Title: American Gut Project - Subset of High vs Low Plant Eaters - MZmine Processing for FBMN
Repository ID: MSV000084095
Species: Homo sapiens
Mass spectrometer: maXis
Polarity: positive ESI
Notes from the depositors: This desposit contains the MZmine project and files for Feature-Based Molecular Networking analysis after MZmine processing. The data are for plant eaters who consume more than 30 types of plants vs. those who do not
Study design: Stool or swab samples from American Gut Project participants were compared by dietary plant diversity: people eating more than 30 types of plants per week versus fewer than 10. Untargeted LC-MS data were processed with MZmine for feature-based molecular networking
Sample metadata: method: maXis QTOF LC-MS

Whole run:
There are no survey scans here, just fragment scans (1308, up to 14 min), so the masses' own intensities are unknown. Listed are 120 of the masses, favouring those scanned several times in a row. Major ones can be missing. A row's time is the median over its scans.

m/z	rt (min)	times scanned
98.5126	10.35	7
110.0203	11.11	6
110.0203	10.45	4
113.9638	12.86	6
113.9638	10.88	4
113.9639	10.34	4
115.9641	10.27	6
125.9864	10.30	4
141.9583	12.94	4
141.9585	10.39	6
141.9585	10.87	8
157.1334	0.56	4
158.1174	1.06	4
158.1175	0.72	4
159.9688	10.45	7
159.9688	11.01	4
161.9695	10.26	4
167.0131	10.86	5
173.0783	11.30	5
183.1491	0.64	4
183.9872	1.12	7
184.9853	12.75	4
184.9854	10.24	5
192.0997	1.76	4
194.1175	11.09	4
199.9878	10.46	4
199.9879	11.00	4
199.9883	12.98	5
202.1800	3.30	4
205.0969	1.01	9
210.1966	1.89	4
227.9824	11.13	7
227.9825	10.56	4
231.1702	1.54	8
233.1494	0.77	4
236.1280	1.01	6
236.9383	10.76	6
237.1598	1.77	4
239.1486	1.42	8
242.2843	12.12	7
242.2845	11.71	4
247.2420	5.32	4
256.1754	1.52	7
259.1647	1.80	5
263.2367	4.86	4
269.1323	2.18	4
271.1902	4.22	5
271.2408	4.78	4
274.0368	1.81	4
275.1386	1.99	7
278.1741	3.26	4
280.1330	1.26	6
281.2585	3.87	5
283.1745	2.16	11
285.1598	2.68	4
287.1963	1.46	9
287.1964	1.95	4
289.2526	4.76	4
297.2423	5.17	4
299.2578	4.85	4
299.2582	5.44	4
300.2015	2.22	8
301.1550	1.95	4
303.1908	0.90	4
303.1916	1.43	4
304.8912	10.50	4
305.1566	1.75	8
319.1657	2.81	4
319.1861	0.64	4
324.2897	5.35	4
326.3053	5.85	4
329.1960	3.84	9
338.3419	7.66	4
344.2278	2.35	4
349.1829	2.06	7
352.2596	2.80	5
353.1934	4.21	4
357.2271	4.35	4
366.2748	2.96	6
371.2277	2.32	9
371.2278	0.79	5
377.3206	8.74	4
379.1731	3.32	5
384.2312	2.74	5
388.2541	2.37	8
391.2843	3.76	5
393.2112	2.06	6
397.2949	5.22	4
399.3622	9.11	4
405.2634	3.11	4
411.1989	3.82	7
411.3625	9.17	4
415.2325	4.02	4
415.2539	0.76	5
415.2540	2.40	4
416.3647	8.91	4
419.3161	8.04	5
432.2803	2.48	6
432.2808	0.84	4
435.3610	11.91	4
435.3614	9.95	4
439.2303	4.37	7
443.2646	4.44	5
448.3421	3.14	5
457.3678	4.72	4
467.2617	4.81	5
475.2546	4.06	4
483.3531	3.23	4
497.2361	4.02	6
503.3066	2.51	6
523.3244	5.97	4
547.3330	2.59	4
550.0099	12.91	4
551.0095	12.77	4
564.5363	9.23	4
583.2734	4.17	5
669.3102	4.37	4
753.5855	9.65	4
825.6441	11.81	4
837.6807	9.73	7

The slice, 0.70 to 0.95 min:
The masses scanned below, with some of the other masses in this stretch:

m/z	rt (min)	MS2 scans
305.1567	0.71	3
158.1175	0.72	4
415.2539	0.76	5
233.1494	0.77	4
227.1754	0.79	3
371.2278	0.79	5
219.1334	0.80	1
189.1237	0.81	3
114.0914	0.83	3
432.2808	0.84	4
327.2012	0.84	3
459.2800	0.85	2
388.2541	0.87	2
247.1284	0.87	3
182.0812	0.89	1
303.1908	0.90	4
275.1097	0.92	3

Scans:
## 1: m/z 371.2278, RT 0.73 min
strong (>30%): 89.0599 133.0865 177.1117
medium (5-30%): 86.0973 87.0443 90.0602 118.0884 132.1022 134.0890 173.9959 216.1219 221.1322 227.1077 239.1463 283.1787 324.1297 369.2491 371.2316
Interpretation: Tentative composition C16H35O9+. This scan alone may not settle the call.
Annotated peaks:
- m/z 371.2316 C16H35O9+ (precursor)
- m/z 177.1117 C8H17O4+
- m/z 133.0865 C6H13O3+
- m/z 89.0599 C4H9O2+
- m/z 87.0443 C4H7O2+

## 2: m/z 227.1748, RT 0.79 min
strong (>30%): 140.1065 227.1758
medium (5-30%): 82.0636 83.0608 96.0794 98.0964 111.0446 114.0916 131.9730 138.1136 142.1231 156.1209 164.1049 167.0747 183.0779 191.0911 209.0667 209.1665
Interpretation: Ion formula C12H23N2O2+; adduct and structure open.
Annotated peaks:
- m/z 227.1758 C12H23N2O2+ (precursor)
- m/z 142.1231 C8H16NO+ loss of C4H7NO
- m/z 140.1065 C8H14NO+ loss of C4H9NO
- m/z 114.0916 C6H12NO+
- m/z 111.0446 C6H7O2+
- m/z 98.0964 C6H12N+
- m/z 83.0608 C4H7N2+

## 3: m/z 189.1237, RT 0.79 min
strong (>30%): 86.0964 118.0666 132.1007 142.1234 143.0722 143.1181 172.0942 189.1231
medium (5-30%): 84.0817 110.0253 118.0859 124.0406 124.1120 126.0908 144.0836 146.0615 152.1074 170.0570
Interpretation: C8H17N2O3+; most likely C8H16N2O3 as [M+H]+. No structure assigned.

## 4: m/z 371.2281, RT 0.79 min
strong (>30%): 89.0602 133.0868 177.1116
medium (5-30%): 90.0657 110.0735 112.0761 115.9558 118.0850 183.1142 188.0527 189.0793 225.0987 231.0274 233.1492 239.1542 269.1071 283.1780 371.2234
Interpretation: Tentative composition C16H35O9+.
Annotated peaks:
- m/z 371.2234 C16H35O9+ (precursor)
- m/z 177.1116 C8H17O4+
- m/z 133.0868 C6H13O3+
- m/z 89.0602 C4H9O2+

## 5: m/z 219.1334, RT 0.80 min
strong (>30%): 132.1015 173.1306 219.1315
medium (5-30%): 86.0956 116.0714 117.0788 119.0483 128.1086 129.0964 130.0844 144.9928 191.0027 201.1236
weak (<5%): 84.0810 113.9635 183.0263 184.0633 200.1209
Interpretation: Precursor loses H2O to 201.1236. By mass alone: 116.0714 C5H10NO2+. No confident formula. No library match.

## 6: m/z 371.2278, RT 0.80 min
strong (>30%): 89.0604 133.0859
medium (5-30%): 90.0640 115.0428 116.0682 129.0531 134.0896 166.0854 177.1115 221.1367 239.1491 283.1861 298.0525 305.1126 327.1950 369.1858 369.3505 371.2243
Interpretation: Tentative composition C16H35O9+.
Annotated peaks:
- m/z 371.2243 C16H35O9+ (precursor)
- m/z 239.1491 C10H23O6+
- m/z 177.1115 C8H17O4+
- m/z 133.0859 C6H13O3+
- m/z 89.0604 C4H9O2+

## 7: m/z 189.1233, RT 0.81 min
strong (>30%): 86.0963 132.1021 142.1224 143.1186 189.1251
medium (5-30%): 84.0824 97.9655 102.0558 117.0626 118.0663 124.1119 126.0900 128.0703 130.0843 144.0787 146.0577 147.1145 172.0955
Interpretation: Precursor loses CH2O2 to 143.1186. Ranked ion formulas (unconfirmed): C8H17N2O3+, score 0.97. The first would be C8H16N2O3 as [M+H]+. Assuming C8H17N2O3+: peaks explained: 143.1186 C7H15N2O+, 132.1021 C6H14NO2+, 128.0703 C6H10NO2+, 102.0558 C4H8NO2+, 86.0963 C5H12N+. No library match.

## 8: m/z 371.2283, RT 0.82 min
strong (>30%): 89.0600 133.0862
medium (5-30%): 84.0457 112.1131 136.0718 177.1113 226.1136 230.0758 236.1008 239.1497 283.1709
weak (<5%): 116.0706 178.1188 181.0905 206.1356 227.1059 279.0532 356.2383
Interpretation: Tentative composition C16H35O9+.
Annotated peaks:
- m/z 239.1497 C10H23O6+
- m/z 177.1113 C8H17O4+
- m/z 133.0862 C6H13O3+
- m/z 89.0600 C4H9O2+

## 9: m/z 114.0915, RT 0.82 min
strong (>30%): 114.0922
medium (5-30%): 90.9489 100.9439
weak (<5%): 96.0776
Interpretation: Ion formula C6H12NO+; adduct and structure open. This scan alone may not settle the call.

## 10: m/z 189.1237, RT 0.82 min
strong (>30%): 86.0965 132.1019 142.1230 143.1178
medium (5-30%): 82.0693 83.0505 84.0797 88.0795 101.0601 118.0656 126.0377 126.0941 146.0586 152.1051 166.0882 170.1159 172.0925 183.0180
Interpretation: C8H17N2O3+; most likely C8H16N2O3 as [M+H]+. No structure assigned. Class: Carboxylic acids and derivatives.
Structure candidates for C8H16N2O3 [M+H]+, most likely first:
- Gly-Leu, CC(C)CC(NC(=O)CN)C(=O)O, p=0.17
- Gly-Ile, CCC(C)C(NC(=O)CN)C(=O)O, p=0.10
- none of these, p=0.73
Annotated peaks:
- m/z 143.1178 C7H15N2O+ loss of CH2O2
- m/z 132.1019 C6H14NO2+ loss of C2H3NO
- m/z 118.0656 C8H8N+
- m/z 101.0601 C5H9O2+ loss of C3H8N2O
- m/z 86.0965 C5H12N+

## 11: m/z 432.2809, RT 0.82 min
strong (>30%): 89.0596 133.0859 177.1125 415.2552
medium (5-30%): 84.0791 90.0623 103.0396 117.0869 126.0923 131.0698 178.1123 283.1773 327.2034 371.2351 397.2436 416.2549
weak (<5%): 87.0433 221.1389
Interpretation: Likely Nonaethylene glycol, OCCOCCOCCOCCOCCOCCOCCOCCOCCO (C18H38O10, [M+NH4]+). Class: Organooxygen compounds.
Structure candidates for C18H38O10 [M+NH4]+, most likely first:
- Nonaethylene glycol, OCCOCCOCCOCCOCCOCCOCCOCCOCCO, p=0.84
- none of these, p=0.16
Annotated peaks:
- m/z 415.2552 C18H39O10+ loss of NH3
- m/z 397.2436 C18H37O9+ loss of H2O + NH3
- m/z 221.1389 C10H21O5+ (*CCOCCOCCOCCOCCO)
- m/z 177.1125 C8H17O4+ (*CCOCCOCCOCCO)
- m/z 133.0859 C6H13O3+ (*CCOCCOCCO)
- m/z 131.0698 C6H11O3+
- m/z 103.0396 C4H7O3+
- m/z 89.0596 C4H9O2+ (*CCOCCO)
- m/z 87.0433 C4H7O2+

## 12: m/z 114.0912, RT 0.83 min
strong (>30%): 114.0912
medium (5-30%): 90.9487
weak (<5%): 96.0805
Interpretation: Ion formula C6H12NO+; adduct and structure open. This scan alone may not settle the call.

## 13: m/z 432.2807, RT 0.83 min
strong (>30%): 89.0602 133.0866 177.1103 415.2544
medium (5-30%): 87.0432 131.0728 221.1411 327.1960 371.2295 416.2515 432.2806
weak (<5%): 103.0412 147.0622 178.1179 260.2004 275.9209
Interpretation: Likely Nonaethylene glycol, OCCOCCOCCOCCOCCOCCOCCOCCOCCO (C18H38O10, [M+NH4]+). Class: Organooxygen compounds.
Structure candidates for C18H38O10 [M+NH4]+, most likely first:
- Nonaethylene glycol, OCCOCCOCCOCCOCCOCCOCCOCCOCCO, p=0.84
- none of these, p=0.16
Annotated peaks:
- m/z 432.2806 C18H42NO10+ (precursor)
- m/z 415.2544 C18H39O10+ loss of NH3
- m/z 371.2295 C16H35O9+ (*OCCOCCOCCOCCOCCOCCOCCOCCO)
- m/z 221.1411 C13H19NO2+•
- m/z 133.0866 C6H13O3+ (*CCOCCOCCO)
- m/z 89.0602 C4H9O2+ (*CCOCCO)
- m/z 87.0432 C4H7O2+

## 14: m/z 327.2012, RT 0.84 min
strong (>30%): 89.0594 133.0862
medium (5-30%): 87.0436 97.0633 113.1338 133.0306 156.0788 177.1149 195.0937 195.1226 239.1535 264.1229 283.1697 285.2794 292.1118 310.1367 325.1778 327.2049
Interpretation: Likely heptaethylene glycol, OCCOCCOCCOCCOCCOCCOCCO (C14H30O8, [M+H]+). Class: Organooxygen compounds.
Structure candidates for C14H30O8 [M+H]+, most likely first:
- heptaethylene glycol, OCCOCCOCCOCCOCCOCCOCCO, p=0.73
- none of these, p=0.27
Annotated peaks:
- m/z 327.2049 C14H31O8+ (precursor)
- m/z 195.1226 C8H19O5+ (*OCCOCCOCCOCCO)
- m/z 133.0862 C6H13O3+ (*CCOCCOCCO)
- m/z 89.0594 C4H9O2+ (*CCOCCO)
- m/z 87.0436 C4H7O2+

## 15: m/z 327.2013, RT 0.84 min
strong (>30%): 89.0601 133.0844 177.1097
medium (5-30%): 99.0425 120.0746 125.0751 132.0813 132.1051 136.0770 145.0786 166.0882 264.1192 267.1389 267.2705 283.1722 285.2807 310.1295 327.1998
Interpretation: Tentative composition C14H31O8+.

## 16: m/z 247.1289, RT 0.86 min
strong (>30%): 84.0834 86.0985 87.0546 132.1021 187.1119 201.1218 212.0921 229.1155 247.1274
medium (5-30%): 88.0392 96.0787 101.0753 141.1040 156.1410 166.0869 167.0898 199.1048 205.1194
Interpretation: Ion formula C10H19N2O5+; adduct and structure open. This scan alone may not settle the call.

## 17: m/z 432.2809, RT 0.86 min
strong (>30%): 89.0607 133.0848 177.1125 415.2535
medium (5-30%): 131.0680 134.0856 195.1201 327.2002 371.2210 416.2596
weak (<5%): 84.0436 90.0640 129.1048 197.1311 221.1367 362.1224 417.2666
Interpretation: Tentative composition C18H42NO10+. This scan alone may not settle the call.
Annotated peaks:
- m/z 415.2535 C18H39O10+ loss of NH3
- m/z 327.2002 C14H31O8+
- m/z 177.1125 C8H17O4+
- m/z 89.0607 C4H9O2+
- m/z 84.0436 C4H6NO+

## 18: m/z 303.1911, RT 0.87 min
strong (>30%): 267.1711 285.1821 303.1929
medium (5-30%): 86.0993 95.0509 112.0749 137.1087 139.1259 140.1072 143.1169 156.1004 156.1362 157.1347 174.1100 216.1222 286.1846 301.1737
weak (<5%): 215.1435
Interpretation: Tentative composition C14H27N2O5+.
Annotated peaks:
- m/z 303.1929 C14H27N2O5+ (precursor)
- m/z 285.1821 C14H25N2O4+ loss of H2O
- m/z 267.1711 C14H23N2O3+ loss of 2 H2O
- m/z 216.1222 C10H18NO4+ loss of C4H9NO
- m/z 140.1072 C8H14NO+
- m/z 112.0749 C6H10NO+

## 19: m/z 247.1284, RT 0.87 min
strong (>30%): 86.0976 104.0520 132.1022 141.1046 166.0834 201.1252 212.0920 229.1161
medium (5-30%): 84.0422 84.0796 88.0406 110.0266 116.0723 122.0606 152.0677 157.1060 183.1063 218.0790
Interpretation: C10H19N2O5+; most likely C10H18N2O5 as [M+H]+. No structure assigned.

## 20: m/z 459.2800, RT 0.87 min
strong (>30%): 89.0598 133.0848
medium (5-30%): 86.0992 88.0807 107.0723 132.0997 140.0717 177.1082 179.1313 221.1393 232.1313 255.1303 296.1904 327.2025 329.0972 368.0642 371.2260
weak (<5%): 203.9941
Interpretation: Likely decaethylene glycol, OCCOCCOCCOCCOCCOCCOCCOCCOCCOCCO (C20H42O11, [M+H]+). Class: Organooxygen compounds.
Structure candidates for C20H42O11 [M+H]+, most likely first:
- decaethylene glycol, OCCOCCOCCOCCOCCOCCOCCOCCOCCOCCO, p=0.82
- none of these, p=0.18
Annotated peaks:
- m/z 327.2025 C14H31O8+ (*OCCOCCOCCOCCOCCOCCOCCO)
- m/z 221.1393 C10H21O5+ (*CCOCCOCCOCCOCCO)
- m/z 89.0598 C4H9O2+ (*CCOCCO)

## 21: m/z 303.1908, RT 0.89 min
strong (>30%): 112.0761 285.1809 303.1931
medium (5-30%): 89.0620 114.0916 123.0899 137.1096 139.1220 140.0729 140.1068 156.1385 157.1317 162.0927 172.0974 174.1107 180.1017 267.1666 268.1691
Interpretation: Precursor loses H2O to 285.1809, C6H10O4 to 157.1317. Ranked ion formulas (unconfirmed): C14H27N2O5+, score 0.77. The first would be C14H26N2O5 as [M+H]+. Assuming C14H27N2O5+: assigned ions: 285.1809 C14H25N2O4+, 172.0974 C8H14NO3+, 156.1385 C9H18NO+, 140.1068 C8H14NO+, 114.0916 C6H12NO+, 112.0761 C6H10NO+. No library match.

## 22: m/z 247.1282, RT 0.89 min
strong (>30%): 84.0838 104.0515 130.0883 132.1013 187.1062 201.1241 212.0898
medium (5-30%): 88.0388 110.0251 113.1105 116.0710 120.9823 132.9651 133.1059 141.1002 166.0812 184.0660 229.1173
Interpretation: Ion formula C10H19N2O5+; adduct and structure open. This scan alone may not settle the call.

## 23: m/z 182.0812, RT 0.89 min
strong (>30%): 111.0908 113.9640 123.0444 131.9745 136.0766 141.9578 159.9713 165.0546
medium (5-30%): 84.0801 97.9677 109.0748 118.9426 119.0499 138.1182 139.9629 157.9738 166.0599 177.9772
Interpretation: Ion formula C9H12NO3+; adduct and structure open. Much of the strong signal is not assigned to this ion.

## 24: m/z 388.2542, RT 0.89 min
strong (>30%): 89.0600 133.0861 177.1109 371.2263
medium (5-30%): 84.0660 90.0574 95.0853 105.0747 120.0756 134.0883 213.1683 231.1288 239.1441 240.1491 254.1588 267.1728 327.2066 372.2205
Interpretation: Likely Octaethylene glycol, OCCOCCOCCOCCOCCOCCOCCOCCO (C16H34O9, [M+NH4]+).
Structure candidates for C16H34O9 [M+NH4]+, most likely first:
- Octaethylene glycol, OCCOCCOCCOCCOCCOCCOCCOCCO, p=0.83
- none of these, p=0.17
Annotated peaks:
- m/z 371.2263 C16H35O9+ loss of NH3
- m/z 254.1588 C10H24NO6+
- m/z 133.0861 C6H13O3+ (*CCOCCOCCO)
- m/z 95.0853 C7H11+
- m/z 89.0600 C4H9O2+ (*CCOCCO)

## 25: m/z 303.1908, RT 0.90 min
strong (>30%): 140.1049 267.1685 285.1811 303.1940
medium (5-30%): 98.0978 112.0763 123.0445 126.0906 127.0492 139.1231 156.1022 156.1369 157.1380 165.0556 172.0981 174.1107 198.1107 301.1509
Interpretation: Precursor loses H2O to 285.1811. By mass alone: 156.1022 C8H14NO2+, 139.1231 C8H15N2+, 112.0763 C6H10NO+. No confident formula. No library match.

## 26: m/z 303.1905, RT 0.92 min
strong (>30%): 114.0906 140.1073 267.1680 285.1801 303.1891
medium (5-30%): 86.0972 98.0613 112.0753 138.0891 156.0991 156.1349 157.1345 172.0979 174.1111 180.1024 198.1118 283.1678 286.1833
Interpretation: Precursor loses H2O to 285.1801. By mass alone: 140.1073 C8H14NO+, 86.0972 C5H12N+. No confident formula. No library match.

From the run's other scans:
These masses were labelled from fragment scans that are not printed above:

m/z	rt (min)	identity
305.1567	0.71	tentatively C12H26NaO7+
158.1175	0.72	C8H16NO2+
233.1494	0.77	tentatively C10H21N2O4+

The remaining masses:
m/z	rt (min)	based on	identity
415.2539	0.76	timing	probably [M+H]+ of the molecule that gives 432.2808 (likely Nonaethylene glycol), usually a lab contaminant
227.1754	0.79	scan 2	C12H23N2O2+
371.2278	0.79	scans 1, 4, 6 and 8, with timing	probably [M+H]+ of the molecule that gives 388.2541 (likely Octaethylene glycol), usually a lab contaminant
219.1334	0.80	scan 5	unknown
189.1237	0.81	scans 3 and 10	probably C8H16N2O3 [M+H]+
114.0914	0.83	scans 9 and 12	probably C6H12NO+
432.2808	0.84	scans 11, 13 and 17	likely Nonaethylene glycol, C18H38O10 [M+NH4]+, usually a lab contaminant
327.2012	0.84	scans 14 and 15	likely heptaethylene glycol, C14H30O8 [M+H]+, usually a lab contaminant
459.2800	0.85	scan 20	likely decaethylene glycol, C20H42O11 [M+H]+, usually a lab contaminant
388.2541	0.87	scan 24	likely Octaethylene glycol, C16H34O9 [M+NH4]+, usually a lab contaminant
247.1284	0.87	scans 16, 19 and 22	probably C10H18N2O5 [M+H]+
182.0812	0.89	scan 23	probably C9H12NO3+ (the spectrum may be mixed)
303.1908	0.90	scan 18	tentatively C14H27N2O5+
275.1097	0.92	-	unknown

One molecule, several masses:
- At 0.84 min, 2 masses probably come from one molecule, likely Nonaethylene glycol (C18H38O10), usually a lab contaminant: 432.2808 [M+NH4]+ and 415.2539 [M+H]+.
- At 0.87 min, 2 masses probably come from one molecule, likely Octaethylene glycol (C16H34O9), usually a lab contaminant: 388.2541 [M+NH4]+ and 371.2278 [M+H]+.